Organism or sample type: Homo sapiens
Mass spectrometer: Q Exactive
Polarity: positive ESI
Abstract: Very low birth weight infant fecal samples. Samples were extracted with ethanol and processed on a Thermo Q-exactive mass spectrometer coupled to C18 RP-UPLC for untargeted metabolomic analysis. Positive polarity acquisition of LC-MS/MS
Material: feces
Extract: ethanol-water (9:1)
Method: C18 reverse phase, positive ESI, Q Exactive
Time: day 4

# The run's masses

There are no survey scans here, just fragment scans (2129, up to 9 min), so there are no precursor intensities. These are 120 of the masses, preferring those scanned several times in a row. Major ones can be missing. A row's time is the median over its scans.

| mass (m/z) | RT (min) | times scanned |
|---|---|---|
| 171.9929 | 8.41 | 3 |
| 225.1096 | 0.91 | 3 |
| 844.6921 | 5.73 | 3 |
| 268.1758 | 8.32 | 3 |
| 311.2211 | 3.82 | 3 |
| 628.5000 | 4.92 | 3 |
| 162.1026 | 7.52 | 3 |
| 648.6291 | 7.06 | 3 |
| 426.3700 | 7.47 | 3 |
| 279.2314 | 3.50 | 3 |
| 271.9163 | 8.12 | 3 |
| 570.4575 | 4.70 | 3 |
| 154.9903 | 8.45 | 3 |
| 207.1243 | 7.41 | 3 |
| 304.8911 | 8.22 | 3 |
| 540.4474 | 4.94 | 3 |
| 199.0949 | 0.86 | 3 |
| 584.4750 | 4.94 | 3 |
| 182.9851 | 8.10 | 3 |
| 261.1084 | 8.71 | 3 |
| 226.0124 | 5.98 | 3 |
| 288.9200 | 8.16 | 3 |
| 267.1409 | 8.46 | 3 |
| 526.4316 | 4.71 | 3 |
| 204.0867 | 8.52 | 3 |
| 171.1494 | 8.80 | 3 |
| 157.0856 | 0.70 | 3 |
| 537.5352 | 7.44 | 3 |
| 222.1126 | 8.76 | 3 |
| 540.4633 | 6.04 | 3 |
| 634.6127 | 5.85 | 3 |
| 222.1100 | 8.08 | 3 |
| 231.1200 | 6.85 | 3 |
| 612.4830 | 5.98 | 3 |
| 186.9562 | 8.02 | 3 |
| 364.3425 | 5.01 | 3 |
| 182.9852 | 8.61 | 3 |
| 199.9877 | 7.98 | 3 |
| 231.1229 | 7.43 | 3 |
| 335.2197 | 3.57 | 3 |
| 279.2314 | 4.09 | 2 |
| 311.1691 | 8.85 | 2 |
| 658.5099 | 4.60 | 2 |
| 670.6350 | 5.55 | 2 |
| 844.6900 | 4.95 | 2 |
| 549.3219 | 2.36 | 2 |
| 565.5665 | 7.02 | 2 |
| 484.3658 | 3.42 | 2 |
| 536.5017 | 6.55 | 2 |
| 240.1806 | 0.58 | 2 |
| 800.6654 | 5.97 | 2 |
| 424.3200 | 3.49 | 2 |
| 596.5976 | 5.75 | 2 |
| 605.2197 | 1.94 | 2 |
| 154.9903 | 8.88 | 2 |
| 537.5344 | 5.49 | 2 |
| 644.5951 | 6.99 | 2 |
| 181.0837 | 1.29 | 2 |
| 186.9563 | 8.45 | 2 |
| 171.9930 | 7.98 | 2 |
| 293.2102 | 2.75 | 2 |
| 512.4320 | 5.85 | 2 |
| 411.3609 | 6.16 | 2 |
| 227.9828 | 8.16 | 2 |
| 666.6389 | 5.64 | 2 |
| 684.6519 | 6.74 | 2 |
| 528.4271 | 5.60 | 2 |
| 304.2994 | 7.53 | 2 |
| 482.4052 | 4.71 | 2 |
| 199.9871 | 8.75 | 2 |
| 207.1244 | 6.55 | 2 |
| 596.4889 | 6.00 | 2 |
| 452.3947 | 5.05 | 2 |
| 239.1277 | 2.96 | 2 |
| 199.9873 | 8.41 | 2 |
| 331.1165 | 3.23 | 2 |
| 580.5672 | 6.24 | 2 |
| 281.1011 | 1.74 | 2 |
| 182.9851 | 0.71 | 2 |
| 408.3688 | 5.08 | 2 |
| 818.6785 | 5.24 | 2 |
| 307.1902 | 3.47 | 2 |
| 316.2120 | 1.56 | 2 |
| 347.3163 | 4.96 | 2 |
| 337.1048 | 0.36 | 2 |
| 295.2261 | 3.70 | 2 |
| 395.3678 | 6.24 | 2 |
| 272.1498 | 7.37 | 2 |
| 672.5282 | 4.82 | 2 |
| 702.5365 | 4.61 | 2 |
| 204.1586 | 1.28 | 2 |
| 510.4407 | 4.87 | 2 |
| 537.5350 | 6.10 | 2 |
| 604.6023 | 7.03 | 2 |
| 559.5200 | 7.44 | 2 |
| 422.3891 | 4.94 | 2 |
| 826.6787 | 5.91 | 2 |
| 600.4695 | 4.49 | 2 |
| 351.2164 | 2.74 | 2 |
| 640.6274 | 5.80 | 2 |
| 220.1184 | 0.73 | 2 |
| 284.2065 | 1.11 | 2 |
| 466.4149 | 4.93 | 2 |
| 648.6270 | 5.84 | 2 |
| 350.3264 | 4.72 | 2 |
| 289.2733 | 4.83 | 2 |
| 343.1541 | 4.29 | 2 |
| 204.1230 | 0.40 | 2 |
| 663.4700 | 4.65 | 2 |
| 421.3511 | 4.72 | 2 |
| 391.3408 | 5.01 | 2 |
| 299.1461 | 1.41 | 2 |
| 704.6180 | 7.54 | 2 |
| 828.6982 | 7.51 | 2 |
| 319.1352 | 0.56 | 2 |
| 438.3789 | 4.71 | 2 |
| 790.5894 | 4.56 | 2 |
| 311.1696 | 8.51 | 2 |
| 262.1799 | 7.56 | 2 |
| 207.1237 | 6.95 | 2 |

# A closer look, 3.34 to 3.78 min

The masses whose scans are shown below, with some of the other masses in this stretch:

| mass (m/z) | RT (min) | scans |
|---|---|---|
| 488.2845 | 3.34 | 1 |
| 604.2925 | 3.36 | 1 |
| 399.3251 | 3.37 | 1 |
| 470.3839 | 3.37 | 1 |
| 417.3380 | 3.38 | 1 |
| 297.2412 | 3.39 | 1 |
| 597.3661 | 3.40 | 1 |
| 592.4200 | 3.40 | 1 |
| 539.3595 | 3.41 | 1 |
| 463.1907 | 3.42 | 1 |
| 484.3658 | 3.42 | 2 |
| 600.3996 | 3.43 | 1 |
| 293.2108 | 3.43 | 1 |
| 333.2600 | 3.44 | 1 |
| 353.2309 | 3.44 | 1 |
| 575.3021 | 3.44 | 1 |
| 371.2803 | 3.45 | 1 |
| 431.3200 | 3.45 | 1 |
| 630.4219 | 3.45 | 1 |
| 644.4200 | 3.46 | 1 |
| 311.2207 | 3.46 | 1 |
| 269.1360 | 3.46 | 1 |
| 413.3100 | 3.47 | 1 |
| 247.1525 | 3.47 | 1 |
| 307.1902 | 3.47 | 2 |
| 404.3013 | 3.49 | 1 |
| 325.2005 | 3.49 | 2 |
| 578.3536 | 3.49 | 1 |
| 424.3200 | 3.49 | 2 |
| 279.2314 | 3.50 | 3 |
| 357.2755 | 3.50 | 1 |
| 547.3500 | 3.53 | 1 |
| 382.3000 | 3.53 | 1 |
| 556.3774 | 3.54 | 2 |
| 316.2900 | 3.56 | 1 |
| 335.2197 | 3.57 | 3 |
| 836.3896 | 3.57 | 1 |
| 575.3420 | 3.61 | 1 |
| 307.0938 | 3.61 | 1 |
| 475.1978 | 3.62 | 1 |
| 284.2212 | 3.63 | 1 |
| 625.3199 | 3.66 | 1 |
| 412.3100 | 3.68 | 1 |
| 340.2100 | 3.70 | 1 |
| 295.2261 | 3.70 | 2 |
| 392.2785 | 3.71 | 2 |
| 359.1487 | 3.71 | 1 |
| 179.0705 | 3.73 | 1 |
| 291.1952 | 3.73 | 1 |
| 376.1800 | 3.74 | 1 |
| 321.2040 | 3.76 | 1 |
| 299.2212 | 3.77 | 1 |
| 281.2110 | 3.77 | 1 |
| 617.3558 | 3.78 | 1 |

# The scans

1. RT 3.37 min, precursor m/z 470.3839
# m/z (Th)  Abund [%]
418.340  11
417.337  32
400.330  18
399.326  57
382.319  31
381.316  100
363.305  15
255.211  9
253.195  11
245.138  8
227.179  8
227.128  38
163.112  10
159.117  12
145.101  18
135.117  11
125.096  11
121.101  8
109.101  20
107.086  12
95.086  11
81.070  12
[M+NH4]+ of C27H48O5; probably 5beta-Bufol, CC(CCCC(C)(O)CO)C1CCC2C3C(O)CC4CC(O)CCC4(C)C3CC(O)C12C or a near isomer. (p = 0.83). Class: Steroids and steroid derivatives.
Peak assignments: 81.070 C6H9+; 95.086 C7H11+; 107.086 C8H11+; 109.101 C8H13+; 121.101 C9H13+; 125.096 C8H13O+; 135.117 C10H15+; 145.101 C11H13+; 159.117 C12H15+; 163.112 C11H15O+; 227.128 C12H19O4+; 227.179 C17H23+; 245.138 C12H21O5+; 253.195 C19H25+; 255.211 C19H27+; 381.316 C27H41O+; 399.326 C27H43O2+; 417.337 C27H45O3+ (2 H2O + NH3 lost)
Structure candidates for C27H48O5 [M+NH4]+, most likely first: 5beta-Bufol, CC(CCCC(C)(O)CO)C1CCC2C3C(O)CC4CC(O)CCC4(C)C3CC(O)C12C (42%); 5b-Cholestane-3a,7a,12a,24,25-pentol, CC(CCC(O)C(C)(C)O)C1CCC2C3C(O)CC4CC(O)CCC4(C)C3CC(O)C12C (13%); 5b-Cholestane-3a,7a,12a,23R,25-pentol, CC(CC(O)CC(C)(C)O)C1CCC2C3C(O)CC4CC(O)CCC4(C)C3CC(O)C12C (8%); 5beta-cholestane-3alpha,7alpha,12alpha,24,26-pentol, CC(CO)C(O)CCC(C)C1CCC2C3C(O)CC4CC(O)CCC4(C)C3CC(O)C12C (4%); something else (33%)

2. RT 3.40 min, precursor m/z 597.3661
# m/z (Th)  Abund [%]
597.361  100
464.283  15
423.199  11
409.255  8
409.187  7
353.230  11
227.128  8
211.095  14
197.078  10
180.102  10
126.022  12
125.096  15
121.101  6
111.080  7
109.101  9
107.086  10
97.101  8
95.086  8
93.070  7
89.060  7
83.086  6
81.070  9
Fragments with one fitting formula: 121.101 C9H13+, 109.101 C8H13+, 107.086 C8H11+, 97.101 C7H13+, 95.086 C7H11+, 93.070 C7H9+, 89.060 C4H9O2+, 83.086 C6H11+, 81.070 C6H9+. Commonly read as 89.060 (polyethylene glycol unit), though other structures fit. No formula scored well. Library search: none.

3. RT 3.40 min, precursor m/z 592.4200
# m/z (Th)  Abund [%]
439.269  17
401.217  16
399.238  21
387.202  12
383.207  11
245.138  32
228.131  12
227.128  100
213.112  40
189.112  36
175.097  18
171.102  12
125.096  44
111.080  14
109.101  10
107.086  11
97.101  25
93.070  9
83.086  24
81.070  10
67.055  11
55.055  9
Tentative formulas, best first: C34H58NO7+ 0.52. If C34H58NO7+: fragments: 439.269 C24H39O7+, 399.238 C21H35O7+, 383.207 C20H31O7+, 245.138 C12H21O5+, 227.128 C12H19O4+, 213.112 C11H17O4+, 189.112 C9H17O4+, 175.097 C8H15O4+, 171.102 C9H15O3+, 125.096 C8H13O+, 111.080 C7H11O+, 109.101 C8H13+, 107.086 C8H11+, 97.101 C7H13+, 93.070 C7H9+, 83.086 C6H11+, 81.070 C6H9+, 67.055 C5H7+, 55.055 C4H7+. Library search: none.

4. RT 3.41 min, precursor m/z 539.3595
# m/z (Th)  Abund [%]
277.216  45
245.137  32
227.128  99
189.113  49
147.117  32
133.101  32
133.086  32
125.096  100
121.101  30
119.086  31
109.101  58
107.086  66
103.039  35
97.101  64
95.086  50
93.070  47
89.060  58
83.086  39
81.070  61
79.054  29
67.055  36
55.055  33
Tentative composition C30H51O8+. A better scan would help confirm this. (p = 0.84).
Peak assignments: 55.055 C4H7+; 67.055 C5H7+; 79.054 C6H7+; 81.070 C6H9+; 83.086 C6H11+; 93.070 C7H9+; 95.086 C7H11+; 97.101 C7H13+; 103.039 C4H7O3+; 107.086 C8H11+; 109.101 C8H13+; 119.086 C9H11+; 121.101 C9H13+; 125.096 C8H13O+; 133.101 C10H13+; 147.117 C11H15+; 189.113 C9H17O4+; 227.128 C12H19O4+; 245.137 C12H21O5+; 277.216 C18H29O2+

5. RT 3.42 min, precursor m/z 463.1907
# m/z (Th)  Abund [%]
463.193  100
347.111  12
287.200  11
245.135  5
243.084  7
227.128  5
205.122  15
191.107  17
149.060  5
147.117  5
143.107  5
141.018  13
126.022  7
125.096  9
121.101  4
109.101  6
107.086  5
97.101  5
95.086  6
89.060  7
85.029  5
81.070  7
Tentative composition C22H32NaO9+. A better scan would help confirm this. (p = 0.68).
Peak assignments: 81.070 C6H9+; 85.029 C4H5O2+; 89.060 C4H9O2+; 95.086 C7H11+; 97.101 C7H13+; 107.086 C8H11+; 109.101 C8H13+; 121.101 C9H13+; 125.096 C8H13O+; 141.018 C6H5O4+; 143.107 C8H15O2+; 147.117 C11H15+; 149.060 C9H9O2+; 191.107 C12H15O2+; 205.122 C13H17O2+; 227.128 C12H19O4+; 243.084 C9H16NaO6+; 245.135 C10H22NaO5+; 347.111 C16H20NaO7+; 463.193 C22H32NaO9+ (precursor)

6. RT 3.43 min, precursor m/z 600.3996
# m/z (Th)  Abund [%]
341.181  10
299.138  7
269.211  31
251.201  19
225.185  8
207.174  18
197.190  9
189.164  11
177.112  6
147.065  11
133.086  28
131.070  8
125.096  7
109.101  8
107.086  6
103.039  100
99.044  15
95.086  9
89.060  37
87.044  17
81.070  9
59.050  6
Fragments with one fitting formula: 109.101 C8H13+, 107.086 C8H11+, 103.039 C4H7O3+, 95.086 C7H11+, 89.060 C4H9O2+, 87.044 C4H7O2+, 81.070 C6H9+, 59.050 C3H7O+. Commonly read as 89.060 (polyethylene glycol unit), though other structures fit. Tentative formulas, best first: C32H59NO7P+ 0.20; C30H60NNaO7P+ 0.13. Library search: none.

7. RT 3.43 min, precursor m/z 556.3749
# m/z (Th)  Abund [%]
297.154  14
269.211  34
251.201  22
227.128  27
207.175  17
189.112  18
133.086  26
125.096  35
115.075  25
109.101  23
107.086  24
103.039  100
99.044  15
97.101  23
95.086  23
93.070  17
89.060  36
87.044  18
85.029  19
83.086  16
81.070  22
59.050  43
Fragments with one fitting formula: 109.101 C8H13+, 107.086 C8H11+, 103.039 C4H7O3+, 97.101 C7H13+, 95.086 C7H11+, 93.070 C7H9+, 89.060 C4H9O2+, 87.044 C4H7O2+, 85.029 C4H5O2+, 83.086 C6H11+, 81.070 C6H9+, 59.050 C3H7O+. Commonly read as 89.060 (polyethylene glycol unit), though other structures fit. Tentative formulas, best first: C30H55NO6P+ 0.48. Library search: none.

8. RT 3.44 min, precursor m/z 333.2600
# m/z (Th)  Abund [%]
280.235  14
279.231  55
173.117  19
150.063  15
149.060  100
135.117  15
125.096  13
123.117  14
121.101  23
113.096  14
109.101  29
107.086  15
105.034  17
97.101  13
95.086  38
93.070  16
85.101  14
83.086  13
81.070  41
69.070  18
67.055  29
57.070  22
Fragments with one fitting formula: 135.117 C10H15+, 123.117 C9H15+, 121.101 C9H13+, 109.101 C8H13+, 107.086 C8H11+, 97.101 C7H13+, 95.086 C7H11+, 93.070 C7H9+, 85.101 C6H13+, 83.086 C6H11+, 81.070 C6H9+, 69.070 C5H9+, 67.055 C5H7+, 57.070 C4H9+. No formula scored well. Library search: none.

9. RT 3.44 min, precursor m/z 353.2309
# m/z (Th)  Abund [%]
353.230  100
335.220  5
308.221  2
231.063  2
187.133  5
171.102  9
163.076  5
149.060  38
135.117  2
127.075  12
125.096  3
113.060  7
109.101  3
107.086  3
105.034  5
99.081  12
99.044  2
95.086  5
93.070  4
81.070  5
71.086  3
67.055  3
Tentative composition C18H34NaO5+. (p = 0.79).
Peak assignments: 67.055 C5H7+; 71.086 C5H11+; 81.070 C6H9+; 93.070 C7H9+; 95.086 C7H11+; 99.044 C5H7O2+; 99.081 C6H11O+; 105.034 C7H5O+; 107.086 C8H11+; 109.101 C8H13+; 113.060 C6H9O2+; 125.096 C8H13O+; 127.075 C7H11O2+; 135.117 C10H15+; 149.060 C9H9O2+; 163.076 C10H11O2+; 171.102 C9H15O3+; 187.133 C10H19O3+; 335.220 C18H32NaO4+ (H2O lost); 353.230 C18H34NaO5+ (precursor)

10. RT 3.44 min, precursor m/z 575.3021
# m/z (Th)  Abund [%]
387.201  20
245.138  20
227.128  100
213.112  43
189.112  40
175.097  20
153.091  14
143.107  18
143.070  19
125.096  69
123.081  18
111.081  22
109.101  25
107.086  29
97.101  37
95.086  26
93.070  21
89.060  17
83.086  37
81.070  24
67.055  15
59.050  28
Tentative composition C28H47O12+.
Peak assignments: 59.050 C3H7O+; 67.055 C5H7+; 81.070 C6H9+; 83.086 C6H11+; 89.060 C4H9O2+; 93.070 C7H9+; 95.086 C7H11+; 97.101 C7H13+; 107.086 C8H11+; 109.101 C8H13+; 111.081 C7H11O+; 123.081 C8H11O+; 125.096 C8H13O+; 143.070 C7H11O3+; 143.107 C8H15O2+; 153.091 C9H13O2+; 175.097 C8H15O4+; 189.112 C9H17O4+; 213.112 C11H17O4+; 227.128 C12H19O4+; 245.138 C12H21O5+; 387.201 C19H31O8+

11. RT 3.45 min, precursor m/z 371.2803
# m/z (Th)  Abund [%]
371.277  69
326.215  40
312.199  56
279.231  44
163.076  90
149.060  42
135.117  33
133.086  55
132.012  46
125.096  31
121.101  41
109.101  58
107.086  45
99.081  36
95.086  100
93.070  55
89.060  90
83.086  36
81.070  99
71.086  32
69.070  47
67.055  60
Tentative composition C21H39O5+. (p = 0.51).
Peak assignments: 67.055 C5H7+; 69.070 C5H9+; 71.086 C5H11+; 81.070 C6H9+; 83.086 C6H11+; 93.070 C7H9+; 95.086 C7H11+; 99.081 C6H11O+; 107.086 C8H11+; 109.101 C8H13+; 121.101 C9H13+; 125.096 C8H13O+; 135.117 C10H15+; 149.060 C9H9O2+; 163.076 C10H11O2+; 279.231 C18H31O2+ (C3H8O3 lost); 371.277 C21H39O5+ (precursor)

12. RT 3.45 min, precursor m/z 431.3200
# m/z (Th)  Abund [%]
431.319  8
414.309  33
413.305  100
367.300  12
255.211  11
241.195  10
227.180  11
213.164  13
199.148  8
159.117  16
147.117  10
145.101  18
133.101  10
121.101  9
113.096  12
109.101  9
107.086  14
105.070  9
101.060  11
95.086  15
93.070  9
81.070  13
Fragments with one fitting formula: 159.117 C12H15+, 147.117 C11H15+, 145.101 C11H13+, 133.101 C10H13+, 121.101 C9H13+, 109.101 C8H13+, 107.086 C8H11+, 105.070 C8H9+, 95.086 C7H11+, 93.070 C7H9+, 81.070 C6H9+. No formula scored well. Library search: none.

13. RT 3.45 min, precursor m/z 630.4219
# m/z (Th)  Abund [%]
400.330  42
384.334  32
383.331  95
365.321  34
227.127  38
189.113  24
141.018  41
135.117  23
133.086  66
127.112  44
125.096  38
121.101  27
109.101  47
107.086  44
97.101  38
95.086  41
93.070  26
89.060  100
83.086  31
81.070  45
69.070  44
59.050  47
Tentative composition C33H60NO10+. A better scan would help confirm this. (p = 0.76).
Peak assignments: 59.050 C3H7O+; 69.070 C5H9+; 81.070 C6H9+; 83.086 C6H11+; 89.060 C4H9O2+; 93.070 C7H9+; 95.086 C7H11+; 97.101 C7H13+; 107.086 C8H11+; 109.101 C8H13+; 121.101 C9H13+; 125.096 C8H13O+; 127.112 C8H15O+; 133.086 C6H13O3+; 135.117 C10H15+; 141.018 C6H5O4+; 189.113 C9H17O4+; 227.127 C12H19O4+

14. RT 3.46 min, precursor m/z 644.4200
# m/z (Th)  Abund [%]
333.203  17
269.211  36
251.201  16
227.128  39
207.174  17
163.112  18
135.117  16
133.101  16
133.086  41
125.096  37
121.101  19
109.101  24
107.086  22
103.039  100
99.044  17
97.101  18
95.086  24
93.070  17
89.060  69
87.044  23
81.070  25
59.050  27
Tentative composition C30H62NO13+. (p = 0.53).
Peak assignments: 59.050 C3H7O+; 81.070 C6H9+; 87.044 C4H7O2+; 89.060 C4H9O2+; 93.070 C7H9+; 95.086 C7H11+; 97.101 C7H13+; 99.044 C5H7O2+; 103.039 C4H7O3+; 107.086 C8H11+; 109.101 C8H13+; 121.101 C9H13+; 125.096 C8H13O+; 133.086 C6H13O3+; 133.101 C10H13+; 135.117 C10H15+; 163.112 C11H15O+; 207.174 C14H23O+; 227.128 C12H19O4+; 251.201 C16H27O2+; 269.211 C16H29O3+

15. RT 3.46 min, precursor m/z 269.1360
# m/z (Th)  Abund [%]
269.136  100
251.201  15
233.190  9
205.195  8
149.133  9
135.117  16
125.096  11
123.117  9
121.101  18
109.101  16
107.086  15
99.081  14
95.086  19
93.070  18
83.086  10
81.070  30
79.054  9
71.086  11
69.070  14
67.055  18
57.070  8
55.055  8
Fragments with one fitting formula: 123.117 C9H15+, 109.101 C8H13+, 107.086 C8H11+, 95.086 C7H11+, 93.070 C7H9+, 83.086 C6H11+, 81.070 C6H9+, 79.054 C6H7+, 71.086 C5H11+, 69.070 C5H9+, 67.055 C5H7+, 57.070 C4H9+, 55.055 C4H7+. No formula scored well. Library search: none.

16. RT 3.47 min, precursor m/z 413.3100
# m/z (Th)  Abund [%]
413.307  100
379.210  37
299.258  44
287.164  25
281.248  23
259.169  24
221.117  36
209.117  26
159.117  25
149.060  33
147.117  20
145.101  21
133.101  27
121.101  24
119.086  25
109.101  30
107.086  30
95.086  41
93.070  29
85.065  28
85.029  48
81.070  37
Fragments with one fitting formula: 159.117 C12H15+, 147.117 C11H15+, 145.101 C11H13+, 133.101 C10H13+, 121.101 C9H13+, 119.086 C9H11+, 109.101 C8H13+, 107.086 C8H11+, 95.086 C7H11+, 93.070 C7H9+, 85.029 C4H5O2+, 81.070 C6H9+. No formula scored well. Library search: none.

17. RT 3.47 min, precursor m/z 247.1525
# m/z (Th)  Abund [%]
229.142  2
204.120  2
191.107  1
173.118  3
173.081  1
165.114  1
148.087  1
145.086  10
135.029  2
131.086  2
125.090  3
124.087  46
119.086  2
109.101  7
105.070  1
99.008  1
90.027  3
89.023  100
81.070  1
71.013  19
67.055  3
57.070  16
[M+H]+ of C12H22O5; best candidate, uncertain: dibutyl (s)-malate, CCCCOC(=O)CC(O)C(=O)OCCCC. (p = 0.67). Class: Hydroxy acids and derivatives.
Peak assignments: 57.070 C4H9+; 71.013 C3H3O2+; 89.023 C3H5O3+; 109.101 C8H13+; 145.086 C7H13O3+
Structure candidates for C12H22O5 [M+H]+, most likely first: dibutyl (s)-malate, CCCCOC(=O)CC(O)C(=O)OCCCC (67%); something else (33%)

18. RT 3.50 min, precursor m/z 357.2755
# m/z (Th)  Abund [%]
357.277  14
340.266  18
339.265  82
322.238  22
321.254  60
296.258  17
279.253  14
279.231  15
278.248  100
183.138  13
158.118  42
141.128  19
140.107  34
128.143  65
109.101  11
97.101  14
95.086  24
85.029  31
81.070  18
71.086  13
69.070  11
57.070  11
Tentative composition C19H37N2O4+. (p = 0.72).
Peak assignments: 57.070 C4H9+; 69.070 C5H9+; 71.086 C5H11+; 81.070 C6H9+; 85.029 C4H5O2+; 95.086 C7H11+; 97.101 C7H13+; 109.101 C8H13+; 128.143 C8H18N+; 140.107 C8H14NO+; 141.128 C9H17O+; 158.118 C8H16NO2+; 183.138 C11H19O2+; 278.248 C18H32NO+ (CH5NO3 lost); 279.231 C18H31O2+ (CH6N2O2 lost); 296.258 C18H34NO2+ (CH3NO2 lost); 321.254 C19H33N2O2+ (2 H2O lost); 322.238 C19H32NO3+ (H2O + NH3 lost); 339.265 C19H35N2O3+ (H2O lost); 357.277 C19H37N2O4+ (precursor)

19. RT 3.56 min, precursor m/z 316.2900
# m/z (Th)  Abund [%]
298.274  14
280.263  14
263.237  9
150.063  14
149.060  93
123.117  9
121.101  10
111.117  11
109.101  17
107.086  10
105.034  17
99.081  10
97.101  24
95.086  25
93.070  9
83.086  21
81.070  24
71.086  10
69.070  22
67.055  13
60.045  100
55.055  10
Fragments with one fitting formula: 111.117 C8H15+, 109.101 C8H13+, 107.086 C8H11+, 97.101 C7H13+, 95.086 C7H11+, 93.070 C7H9+, 83.086 C6H11+, 81.070 C6H9+, 71.086 C5H11+, 69.070 C5H9+, 67.055 C5H7+, 60.045 C2H6NO+, 55.055 C4H7+. No formula scored well. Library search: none.

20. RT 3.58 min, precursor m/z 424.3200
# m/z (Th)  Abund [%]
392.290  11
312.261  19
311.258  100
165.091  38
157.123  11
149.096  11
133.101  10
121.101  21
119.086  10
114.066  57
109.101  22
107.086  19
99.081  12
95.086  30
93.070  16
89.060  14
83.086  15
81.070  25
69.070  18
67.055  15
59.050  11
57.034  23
Tentative composition C26H43NNaO2+. This ion alone may not settle the call. (p = 0.50).
Peak assignments: 57.034 C3H5O+; 59.050 C3H7O+; 67.055 C5H7+; 69.070 C5H9+; 81.070 C6H9+; 83.086 C6H11+; 93.070 C7H9+; 95.086 C7H11+; 99.081 C6H11O+; 107.086 C8H11+; 109.101 C8H13+; 119.086 C9H11+; 121.101 C9H13+; 133.101 C10H13+; 149.096 C10H13O+; 157.123 C9H17O2+; 165.091 C10H13O2+; 311.258 C20H34NNa+•; 392.290 C25H39NNaO+ (CH4O lost)

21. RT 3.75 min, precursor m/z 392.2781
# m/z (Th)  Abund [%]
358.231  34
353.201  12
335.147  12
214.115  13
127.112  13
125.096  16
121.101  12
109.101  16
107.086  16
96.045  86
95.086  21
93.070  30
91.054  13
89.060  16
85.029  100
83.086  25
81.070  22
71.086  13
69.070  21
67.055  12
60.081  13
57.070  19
Tentative composition C23H38NO4+. (p = 0.55).
Peak assignments: 57.070 C4H9+; 60.081 C3H10N+; 67.055 C5H7+; 69.070 C5H9+; 71.086 C5H11+; 81.070 C6H9+; 83.086 C6H11+; 85.029 C4H5O2+; 91.054 C7H7+; 93.070 C7H9+; 95.086 C7H11+; 96.045 C5H6NO+; 107.086 C8H11+; 109.101 C8H13+; 121.101 C9H13+; 125.096 C8H13O+; 127.112 C8H15O+

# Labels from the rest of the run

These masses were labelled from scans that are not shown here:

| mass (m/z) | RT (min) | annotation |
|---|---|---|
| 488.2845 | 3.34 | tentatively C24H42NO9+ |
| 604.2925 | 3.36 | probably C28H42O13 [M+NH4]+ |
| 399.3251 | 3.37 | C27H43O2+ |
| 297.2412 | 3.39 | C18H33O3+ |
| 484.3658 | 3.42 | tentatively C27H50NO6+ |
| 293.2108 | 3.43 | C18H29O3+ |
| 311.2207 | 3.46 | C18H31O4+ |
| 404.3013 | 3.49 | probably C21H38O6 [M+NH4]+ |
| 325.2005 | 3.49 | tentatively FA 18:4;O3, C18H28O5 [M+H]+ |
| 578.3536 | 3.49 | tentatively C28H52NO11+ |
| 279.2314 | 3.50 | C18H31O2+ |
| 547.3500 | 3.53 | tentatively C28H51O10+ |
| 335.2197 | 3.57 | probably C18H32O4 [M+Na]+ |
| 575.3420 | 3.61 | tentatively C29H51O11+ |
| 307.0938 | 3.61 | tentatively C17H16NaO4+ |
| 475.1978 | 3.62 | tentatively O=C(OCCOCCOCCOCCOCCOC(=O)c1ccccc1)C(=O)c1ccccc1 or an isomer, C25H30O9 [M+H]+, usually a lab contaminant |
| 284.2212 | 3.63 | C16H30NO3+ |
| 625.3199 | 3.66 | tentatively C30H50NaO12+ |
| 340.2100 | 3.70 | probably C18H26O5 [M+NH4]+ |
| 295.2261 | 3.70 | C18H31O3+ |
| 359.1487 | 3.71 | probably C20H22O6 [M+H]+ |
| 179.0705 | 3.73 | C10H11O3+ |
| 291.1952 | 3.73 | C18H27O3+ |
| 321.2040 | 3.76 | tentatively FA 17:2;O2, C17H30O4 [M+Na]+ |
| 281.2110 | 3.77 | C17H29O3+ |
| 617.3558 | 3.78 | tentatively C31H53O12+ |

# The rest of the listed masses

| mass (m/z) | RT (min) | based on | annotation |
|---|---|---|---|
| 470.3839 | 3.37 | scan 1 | likely 5beta-Bufol or an isomer, C27H48O5 [M+NH4]+ |
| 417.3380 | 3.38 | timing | probably [M+H-2H2O]+ of the molecule that gives 470.3839 (likely 5beta-Bufol or an isomer) |
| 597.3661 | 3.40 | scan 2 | unassigned |
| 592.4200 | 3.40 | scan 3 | unassigned |
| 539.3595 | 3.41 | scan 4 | tentatively C30H51O8+ |
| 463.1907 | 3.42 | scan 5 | tentatively C22H32NaO9+ |
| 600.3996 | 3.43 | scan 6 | unassigned |
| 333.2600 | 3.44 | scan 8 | unassigned |
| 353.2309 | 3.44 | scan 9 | tentatively C18H34NaO5+ |
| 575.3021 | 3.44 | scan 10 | tentatively C28H47O12+ |
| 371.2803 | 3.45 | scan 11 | tentatively C21H39O5+ |
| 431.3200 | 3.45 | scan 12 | unassigned |
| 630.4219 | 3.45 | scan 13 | tentatively C33H60NO10+ |
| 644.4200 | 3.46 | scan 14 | tentatively C30H62NO13+ |
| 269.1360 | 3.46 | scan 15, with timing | probably [M+Na]+ of the molecule that gives 247.1525 (tentatively dibutyl (s)-malate), usually a lab contaminant |
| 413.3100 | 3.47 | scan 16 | unassigned |
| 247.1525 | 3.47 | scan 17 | tentatively dibutyl (s)-malate, C12H22O5 [M+H]+, usually a lab contaminant |
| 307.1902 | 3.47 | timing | probably [M+H-H2O]+ of the molecule that gives 325.2005 (tentatively FA 18:4;O3) |
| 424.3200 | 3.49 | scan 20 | tentatively C26H43NNaO2+ |
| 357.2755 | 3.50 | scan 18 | tentatively C19H37N2O4+ |
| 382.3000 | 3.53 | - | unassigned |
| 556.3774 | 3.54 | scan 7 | unassigned |
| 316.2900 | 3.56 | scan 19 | unassigned |
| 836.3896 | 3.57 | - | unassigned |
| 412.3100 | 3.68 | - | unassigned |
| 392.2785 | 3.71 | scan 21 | tentatively C23H38NO4+ |
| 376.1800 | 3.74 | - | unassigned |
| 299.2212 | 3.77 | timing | probably [M+H]+ of the molecule that gives 321.2040 (tentatively FA 17:2;O2) |

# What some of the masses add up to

- At 3.37 min, 2 masses probably come from one molecule, likely 5beta-Bufol or an isomer (C27H48O5): 470.3839 [M+NH4]+ and 417.3380 [M+H-2H2O]+.
- At 3.47 min, 2 masses probably come from one molecule, tentatively dibutyl (s)-malate (C12H22O5), usually a lab contaminant: 247.1525 [M+H]+ and 269.1360 [M+Na]+.
- At 3.49 min, 2 masses probably come from one molecule, tentatively FA 18:4;O3 (C18H28O5): 325.2005 [M+H]+ and 307.1902 [M+H-H2O]+.
- At 3.76 min, 2 masses probably come from one molecule, tentatively FA 17:2;O2 (C17H30O4): 321.2040 [M+Na]+ and 299.2212 [M+H]+.